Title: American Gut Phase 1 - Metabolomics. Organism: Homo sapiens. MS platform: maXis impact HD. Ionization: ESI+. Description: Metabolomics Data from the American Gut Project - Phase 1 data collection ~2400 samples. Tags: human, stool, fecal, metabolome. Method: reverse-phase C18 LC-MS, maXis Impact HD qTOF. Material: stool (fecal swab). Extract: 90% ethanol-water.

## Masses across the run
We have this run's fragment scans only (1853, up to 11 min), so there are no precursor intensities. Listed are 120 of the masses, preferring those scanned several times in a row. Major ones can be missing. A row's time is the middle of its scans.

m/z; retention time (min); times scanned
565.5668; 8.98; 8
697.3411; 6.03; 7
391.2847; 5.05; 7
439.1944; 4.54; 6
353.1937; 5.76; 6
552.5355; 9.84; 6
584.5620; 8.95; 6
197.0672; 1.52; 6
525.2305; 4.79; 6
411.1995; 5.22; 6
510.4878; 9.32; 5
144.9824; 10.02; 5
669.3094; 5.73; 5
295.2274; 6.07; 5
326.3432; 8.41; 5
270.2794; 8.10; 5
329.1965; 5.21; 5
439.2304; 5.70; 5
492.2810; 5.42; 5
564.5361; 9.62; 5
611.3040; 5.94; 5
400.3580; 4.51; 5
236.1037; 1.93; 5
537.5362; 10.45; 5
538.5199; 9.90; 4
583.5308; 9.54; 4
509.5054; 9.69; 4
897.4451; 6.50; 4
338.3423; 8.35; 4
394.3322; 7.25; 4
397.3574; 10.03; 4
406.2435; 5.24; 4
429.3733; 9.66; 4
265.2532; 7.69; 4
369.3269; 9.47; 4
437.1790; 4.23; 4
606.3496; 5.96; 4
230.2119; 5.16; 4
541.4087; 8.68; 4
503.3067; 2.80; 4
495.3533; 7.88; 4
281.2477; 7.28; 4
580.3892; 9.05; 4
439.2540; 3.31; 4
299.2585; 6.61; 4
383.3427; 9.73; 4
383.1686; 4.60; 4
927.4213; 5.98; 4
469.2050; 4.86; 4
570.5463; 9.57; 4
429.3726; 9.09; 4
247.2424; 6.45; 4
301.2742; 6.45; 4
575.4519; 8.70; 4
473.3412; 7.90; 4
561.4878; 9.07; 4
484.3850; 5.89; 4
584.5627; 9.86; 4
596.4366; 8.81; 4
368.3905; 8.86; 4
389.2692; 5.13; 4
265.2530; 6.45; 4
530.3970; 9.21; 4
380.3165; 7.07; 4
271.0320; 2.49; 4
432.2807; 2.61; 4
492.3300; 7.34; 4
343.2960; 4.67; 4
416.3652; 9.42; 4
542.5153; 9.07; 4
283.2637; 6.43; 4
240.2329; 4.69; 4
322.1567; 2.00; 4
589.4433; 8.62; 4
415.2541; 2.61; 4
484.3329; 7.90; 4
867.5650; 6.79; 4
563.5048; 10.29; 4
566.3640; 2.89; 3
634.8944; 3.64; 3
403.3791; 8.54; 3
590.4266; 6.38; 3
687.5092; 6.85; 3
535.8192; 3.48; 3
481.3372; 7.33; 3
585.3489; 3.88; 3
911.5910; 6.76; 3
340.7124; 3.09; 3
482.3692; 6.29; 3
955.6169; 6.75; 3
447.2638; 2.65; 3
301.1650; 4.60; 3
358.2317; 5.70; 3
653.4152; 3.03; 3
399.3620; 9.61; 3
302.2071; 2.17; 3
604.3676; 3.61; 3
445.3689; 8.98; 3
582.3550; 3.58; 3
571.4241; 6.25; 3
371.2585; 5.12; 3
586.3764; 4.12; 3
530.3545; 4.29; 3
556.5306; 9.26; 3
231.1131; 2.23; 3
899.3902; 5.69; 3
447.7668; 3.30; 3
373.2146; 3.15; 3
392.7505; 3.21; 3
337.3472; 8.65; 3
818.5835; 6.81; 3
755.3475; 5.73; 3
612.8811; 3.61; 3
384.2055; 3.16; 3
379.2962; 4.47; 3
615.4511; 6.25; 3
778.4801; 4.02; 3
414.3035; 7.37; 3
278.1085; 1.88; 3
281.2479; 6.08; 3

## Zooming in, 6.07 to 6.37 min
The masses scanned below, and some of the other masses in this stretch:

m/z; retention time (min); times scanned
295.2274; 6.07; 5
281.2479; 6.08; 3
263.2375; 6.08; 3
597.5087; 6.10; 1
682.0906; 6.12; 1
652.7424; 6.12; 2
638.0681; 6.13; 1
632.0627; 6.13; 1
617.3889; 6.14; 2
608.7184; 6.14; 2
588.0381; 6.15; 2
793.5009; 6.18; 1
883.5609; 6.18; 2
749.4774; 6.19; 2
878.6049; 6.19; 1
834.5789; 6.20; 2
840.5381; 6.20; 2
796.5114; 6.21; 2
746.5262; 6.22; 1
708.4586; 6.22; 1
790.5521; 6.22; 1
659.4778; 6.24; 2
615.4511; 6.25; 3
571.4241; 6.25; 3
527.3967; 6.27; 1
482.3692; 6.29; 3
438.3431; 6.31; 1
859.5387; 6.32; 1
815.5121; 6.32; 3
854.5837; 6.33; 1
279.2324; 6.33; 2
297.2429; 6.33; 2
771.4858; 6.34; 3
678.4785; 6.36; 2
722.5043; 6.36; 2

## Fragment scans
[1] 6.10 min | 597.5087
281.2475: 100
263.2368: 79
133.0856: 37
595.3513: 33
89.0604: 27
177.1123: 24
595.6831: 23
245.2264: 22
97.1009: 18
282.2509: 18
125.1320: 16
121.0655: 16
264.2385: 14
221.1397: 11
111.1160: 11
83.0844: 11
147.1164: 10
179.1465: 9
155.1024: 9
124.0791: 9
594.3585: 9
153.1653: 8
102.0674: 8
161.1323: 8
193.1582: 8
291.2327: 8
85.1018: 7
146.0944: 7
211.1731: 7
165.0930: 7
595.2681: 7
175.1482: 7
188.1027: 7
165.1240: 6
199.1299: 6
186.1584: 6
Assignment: Ion formula C36H69O6+; adduct and structure open. Estimated probability 0.96.
Fragment ions: 85.1018 C6H13+; 97.1009 C7H13+; 111.1160 C8H15+; 121.0655 C8H9O+; 125.1320 C9H17+; 147.1164 C11H15+; 161.1323 C12H17+; 175.1482 C13H19+; 193.1582 C13H21O+; 245.2264 C18H29+; 263.2368 C18H31O+; 281.2475 C18H33O2+; 291.2327 C19H31O2+

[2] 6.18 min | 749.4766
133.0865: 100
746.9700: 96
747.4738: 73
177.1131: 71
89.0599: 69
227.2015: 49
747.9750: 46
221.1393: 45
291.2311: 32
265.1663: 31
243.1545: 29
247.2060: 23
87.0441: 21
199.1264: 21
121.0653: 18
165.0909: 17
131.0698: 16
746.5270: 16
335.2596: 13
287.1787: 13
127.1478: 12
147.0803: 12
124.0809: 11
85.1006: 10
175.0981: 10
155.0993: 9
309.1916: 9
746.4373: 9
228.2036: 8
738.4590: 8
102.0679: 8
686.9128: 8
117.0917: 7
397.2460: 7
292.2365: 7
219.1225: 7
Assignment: By mass alone: 127.1478 C9H19+, 121.0653 C8H9O+, 89.0599 C4H9O2+, 87.0441 C4H7O2+. No formula scored well. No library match.

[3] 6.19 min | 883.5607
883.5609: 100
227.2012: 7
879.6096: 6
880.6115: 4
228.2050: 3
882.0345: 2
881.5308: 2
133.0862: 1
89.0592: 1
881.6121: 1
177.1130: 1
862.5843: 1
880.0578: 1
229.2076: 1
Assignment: [M+Na]+ of C42H84O17; a weak lead is CCCCCCCCCCCC(=O)OCCOCCOCCOCCOCCOCCOCCOCCOCCOCCOCCOCCOCCOCCOCCO or something close to it.

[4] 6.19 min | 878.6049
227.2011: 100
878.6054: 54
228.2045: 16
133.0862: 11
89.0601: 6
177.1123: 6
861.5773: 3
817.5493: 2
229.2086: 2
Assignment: Elutes with scan 3, and together they fit one molecule, C42H84O17, as [M+Na]+ there and [M+NH4]+ here. Likely CCCCCCCCCCCC(=O)OCCOCCOCCOCCOCCOCCOCCOCCOCCOCCOCCOCCOCCOCCOCCO or a close isomer (C42H84O17, [M+NH4]+). Estimated probability 0.76. Likely class: Fatty Acyls.
Fragment ions: 89.0601 C4H9O2+; 227.2011 C14H27O2+; 878.6054 C42H88NO17+ (precursor)

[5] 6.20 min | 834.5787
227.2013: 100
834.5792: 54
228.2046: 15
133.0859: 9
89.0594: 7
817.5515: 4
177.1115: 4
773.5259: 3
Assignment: Likely CCCCCCCCCCCC(=O)OCCOCCOCCOCCOCCOCCOCCOCCOCCOCCOCCOCCOCCOCCO or a close isomer (C40H80O16, [M+NH4]+). Estimated probability 0.76. Likely class: Fatty Acyls.
Fragment ions: 89.0594 C4H9O2+; 227.2013 C14H27O2+; 834.5792 C40H84NO16+ (precursor)

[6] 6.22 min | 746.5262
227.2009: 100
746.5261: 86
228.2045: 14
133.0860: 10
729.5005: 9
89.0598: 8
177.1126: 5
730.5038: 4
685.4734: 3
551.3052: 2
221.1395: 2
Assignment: Likely CCCCCCCCCCCC(=O)OCCOCCOCCOCCOCCOCCOCCOCCOCCOCCOCCOCCO or a close isomer (C36H72O14, [M+NH4]+). Estimated probability 0.72. Likely class: Fatty Acyls.
Fragment ions: 89.0598 C4H9O2+; 227.2009 C14H27O2+; 729.5005 C36H73O14+ (loss of NH3); 746.5261 C36H76NO14+ (precursor)

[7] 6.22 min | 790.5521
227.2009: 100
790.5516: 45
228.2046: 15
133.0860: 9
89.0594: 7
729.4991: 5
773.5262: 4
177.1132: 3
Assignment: Likely CCCCCCCCCCCC(=O)OCCOCCOCCOCCOCCOCCOCCOCCOCCOCCOCCOCCOCCO or a close isomer (C38H76O15, [M+NH4]+). Estimated probability 0.74. Likely class: Fatty Acyls.
Fragment ions: 89.0594 C4H9O2+; 227.2009 C14H27O2+; 729.4991 C36H73O14+ (loss of C2H7NO); 773.5262 C38H77O15+ (loss of NH3); 790.5516 C38H80NO15+ (precursor)

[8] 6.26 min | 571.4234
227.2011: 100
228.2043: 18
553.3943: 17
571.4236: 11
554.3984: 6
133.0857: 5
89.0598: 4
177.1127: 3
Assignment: Formula candidates: C36H56N2NaO2+, score 0.09. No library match.

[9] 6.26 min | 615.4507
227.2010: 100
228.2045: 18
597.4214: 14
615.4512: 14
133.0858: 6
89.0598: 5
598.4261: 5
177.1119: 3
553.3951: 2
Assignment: By mass alone: 89.0598 C4H9O2+. No formula scored well. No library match.

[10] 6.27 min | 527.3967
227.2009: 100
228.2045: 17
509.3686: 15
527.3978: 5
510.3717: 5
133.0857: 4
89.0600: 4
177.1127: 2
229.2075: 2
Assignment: Formula candidates: C31H51N4O3+, score 0.47. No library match.

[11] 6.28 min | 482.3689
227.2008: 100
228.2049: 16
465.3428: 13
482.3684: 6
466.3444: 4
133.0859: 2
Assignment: Likely CCCCCCCCCCCC(=O)OCCOCCOCCOCCOCCOCCO or a close isomer (C24H48O8, [M+NH4]+). Estimated probability 0.77.
Fragment ions: 227.2008 C14H27O2+; 465.3428 C24H49O8+ (loss of NH3); 482.3684 C24H52NO8+ (precursor)

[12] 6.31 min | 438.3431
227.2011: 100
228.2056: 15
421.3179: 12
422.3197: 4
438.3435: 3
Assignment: Likely CCCCCCCCCCCC(=O)OCCOCCOCCOCCOCCO or a close isomer (C22H44O7, [M+NH4]+). Estimated probability 0.75.
Fragment ions: 227.2011 C14H27O2+; 438.3435 C22H48NO7+ (precursor)

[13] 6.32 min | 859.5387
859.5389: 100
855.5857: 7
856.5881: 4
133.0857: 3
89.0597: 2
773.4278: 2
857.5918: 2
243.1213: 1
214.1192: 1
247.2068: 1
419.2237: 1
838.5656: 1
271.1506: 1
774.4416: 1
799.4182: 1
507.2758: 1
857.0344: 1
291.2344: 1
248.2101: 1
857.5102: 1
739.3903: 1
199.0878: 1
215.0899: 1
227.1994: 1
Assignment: Ion formula probably C43H80NaO15+.

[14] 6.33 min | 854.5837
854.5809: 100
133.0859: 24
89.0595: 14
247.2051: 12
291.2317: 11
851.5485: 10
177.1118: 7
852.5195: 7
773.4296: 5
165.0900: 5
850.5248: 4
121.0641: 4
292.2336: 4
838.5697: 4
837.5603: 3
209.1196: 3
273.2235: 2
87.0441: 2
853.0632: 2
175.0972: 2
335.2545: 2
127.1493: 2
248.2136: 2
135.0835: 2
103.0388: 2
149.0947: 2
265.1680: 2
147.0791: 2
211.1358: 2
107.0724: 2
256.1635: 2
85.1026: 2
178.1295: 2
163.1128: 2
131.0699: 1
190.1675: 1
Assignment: [M+NH4]+ of C43H80O15; a weak lead is CCCCCCCCCc1ccc(OCCOCCOCCOCCOCCOCCOCCOCCOCCOCCOCCOCCOCCOCCO)cc1 or something close to it. Estimated probability 0.50.
Chance of each structure for C43H80O15 [M+NH4]+: CCCCCCCCCc1ccc(OCCOCCOCCOCCOCCOCCOCCOCCOCCOCCOCCOCCOCCOCCO)cc1 (41%); CCCCCCC(C)(C)c1ccc(OCCOCCOCCOCCOCCOCCOCCOCCOCCOCCOCCOCCOCCOCCO)cc1 (19%); something else (40%)
Fragment ions: 87.0441 C4H7O2+; 89.0595 C4H9O2+; 103.0388 C4H7O3+; 121.0641 C8H9O+; 131.0699 C6H11O3+; 163.1128 C11H15O+; 175.0972 C8H15O4+; 209.1196 C15H15N+•; 247.2051 C17H27O+; 291.2317 C19H31O2+; 854.5809 C43H84NO15+ (precursor)

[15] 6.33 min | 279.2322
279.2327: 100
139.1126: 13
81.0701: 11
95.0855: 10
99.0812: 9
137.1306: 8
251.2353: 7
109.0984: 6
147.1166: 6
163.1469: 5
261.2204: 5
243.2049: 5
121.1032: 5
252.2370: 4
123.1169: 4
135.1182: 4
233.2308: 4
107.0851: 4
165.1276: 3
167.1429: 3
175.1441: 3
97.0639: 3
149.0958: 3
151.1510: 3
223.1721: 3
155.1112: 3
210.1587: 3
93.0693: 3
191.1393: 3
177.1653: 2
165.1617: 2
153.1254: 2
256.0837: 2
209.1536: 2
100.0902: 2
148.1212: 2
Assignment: Ion formula C18H31O2+; adduct and structure open.

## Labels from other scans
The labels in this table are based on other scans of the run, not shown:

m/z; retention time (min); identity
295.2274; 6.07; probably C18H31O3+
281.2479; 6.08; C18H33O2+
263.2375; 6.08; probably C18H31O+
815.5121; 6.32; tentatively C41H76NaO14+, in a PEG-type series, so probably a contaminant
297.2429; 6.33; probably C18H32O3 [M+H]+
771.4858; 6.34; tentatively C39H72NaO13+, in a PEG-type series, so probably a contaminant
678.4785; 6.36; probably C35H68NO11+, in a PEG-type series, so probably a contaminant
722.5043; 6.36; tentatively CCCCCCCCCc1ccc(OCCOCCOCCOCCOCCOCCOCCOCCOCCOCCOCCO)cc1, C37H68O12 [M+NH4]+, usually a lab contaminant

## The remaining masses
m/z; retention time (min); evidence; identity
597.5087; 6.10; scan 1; C36H69O6+
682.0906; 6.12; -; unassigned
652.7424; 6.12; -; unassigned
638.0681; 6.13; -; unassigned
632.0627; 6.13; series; likely a PEG-type polymer or detergent, in a series 44.026 Da apart in neutral mass
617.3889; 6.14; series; likely a PEG-type polymer or detergent, in a series 44.026 Da apart in neutral mass
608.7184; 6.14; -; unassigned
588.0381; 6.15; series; likely a PEG-type polymer or detergent, in a series 44.026 Da apart in neutral mass
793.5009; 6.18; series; likely a PEG-type polymer or detergent, in a series 44.026 Da apart in neutral mass
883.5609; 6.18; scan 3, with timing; probably [M+Na]+ of the molecule that gives 878.6049 (C42H84O17), usually a lab contaminant
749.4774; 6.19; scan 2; unassigned
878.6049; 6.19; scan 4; likely CCCCCCCCCCCC(=O)OCCOCCOCCOCCOCCOCCOCCOCCOCCOCCOCCOCCOCCOCCOCCO or an isomer, C42H84O17 [M+NH4]+, usually a lab contaminant
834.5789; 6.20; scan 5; likely CCCCCCCCCCCC(=O)OCCOCCOCCOCCOCCOCCOCCOCCOCCOCCOCCOCCOCCOCCO or an isomer, C40H80O16 [M+NH4]+, usually a lab contaminant
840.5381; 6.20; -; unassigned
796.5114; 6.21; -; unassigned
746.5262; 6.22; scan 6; likely CCCCCCCCCCCC(=O)OCCOCCOCCOCCOCCOCCOCCOCCOCCOCCOCCOCCO or an isomer, C36H72O14 [M+NH4]+, usually a lab contaminant
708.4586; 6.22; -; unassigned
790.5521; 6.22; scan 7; likely CCCCCCCCCCCC(=O)OCCOCCOCCOCCOCCOCCOCCOCCOCCOCCOCCOCCOCCO or an isomer, C38H76O15 [M+NH4]+, usually a lab contaminant
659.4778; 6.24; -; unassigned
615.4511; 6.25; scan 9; unassigned
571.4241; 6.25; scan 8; unassigned
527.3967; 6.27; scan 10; unassigned
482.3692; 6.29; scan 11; likely CCCCCCCCCCCC(=O)OCCOCCOCCOCCOCCOCCO or an isomer, C24H48O8 [M+NH4]+, usually a lab contaminant
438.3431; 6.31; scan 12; likely CCCCCCCCCCCC(=O)OCCOCCOCCOCCOCCO or an isomer, C22H44O7 [M+NH4]+, usually a lab contaminant
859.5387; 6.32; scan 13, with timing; probably [M+Na]+ of the molecule that gives 854.5837 (C43H80O15), usually a lab contaminant
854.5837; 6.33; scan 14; tentatively CCCCCCCCCc1ccc(OCCOCCOCCOCCOCCOCCOCCOCCOCCOCCOCCOCCOCCOCCO)cc1 or an isomer, C43H80O15 [M+NH4]+, usually a lab contaminant
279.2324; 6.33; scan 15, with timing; probably [M+H-H2O]+ of the molecule that gives 297.2429 (C18H32O3)

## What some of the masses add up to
- At 6.19 min, 2 masses probably come from one molecule, likely CCCCCCCCCCCC(=O)OCCOCCOCCOCCOCCOCCOCCOCCOCCOCCOCCOCCOCCOCCOCCO or an isomer (C42H84O17), usually a lab contaminant: 878.6049 [M+NH4]+ and 883.5609 [M+Na]+.
- At 6.33 min, 2 masses probably come from one molecule, tentatively CCCCCCCCCc1ccc(OCCOCCOCCOCCOCCOCCOCCOCCOCCOCCOCCOCCOCCOCCO)cc1 or an isomer (C43H80O15), usually a lab contaminant: 854.5837 [M+NH4]+ and 859.5387 [M+Na]+.
- At 6.33 min, 2 masses probably come from one molecule, C18H32O3: 297.2429 [M+H]+ and 279.2324 [M+H-H2O]+.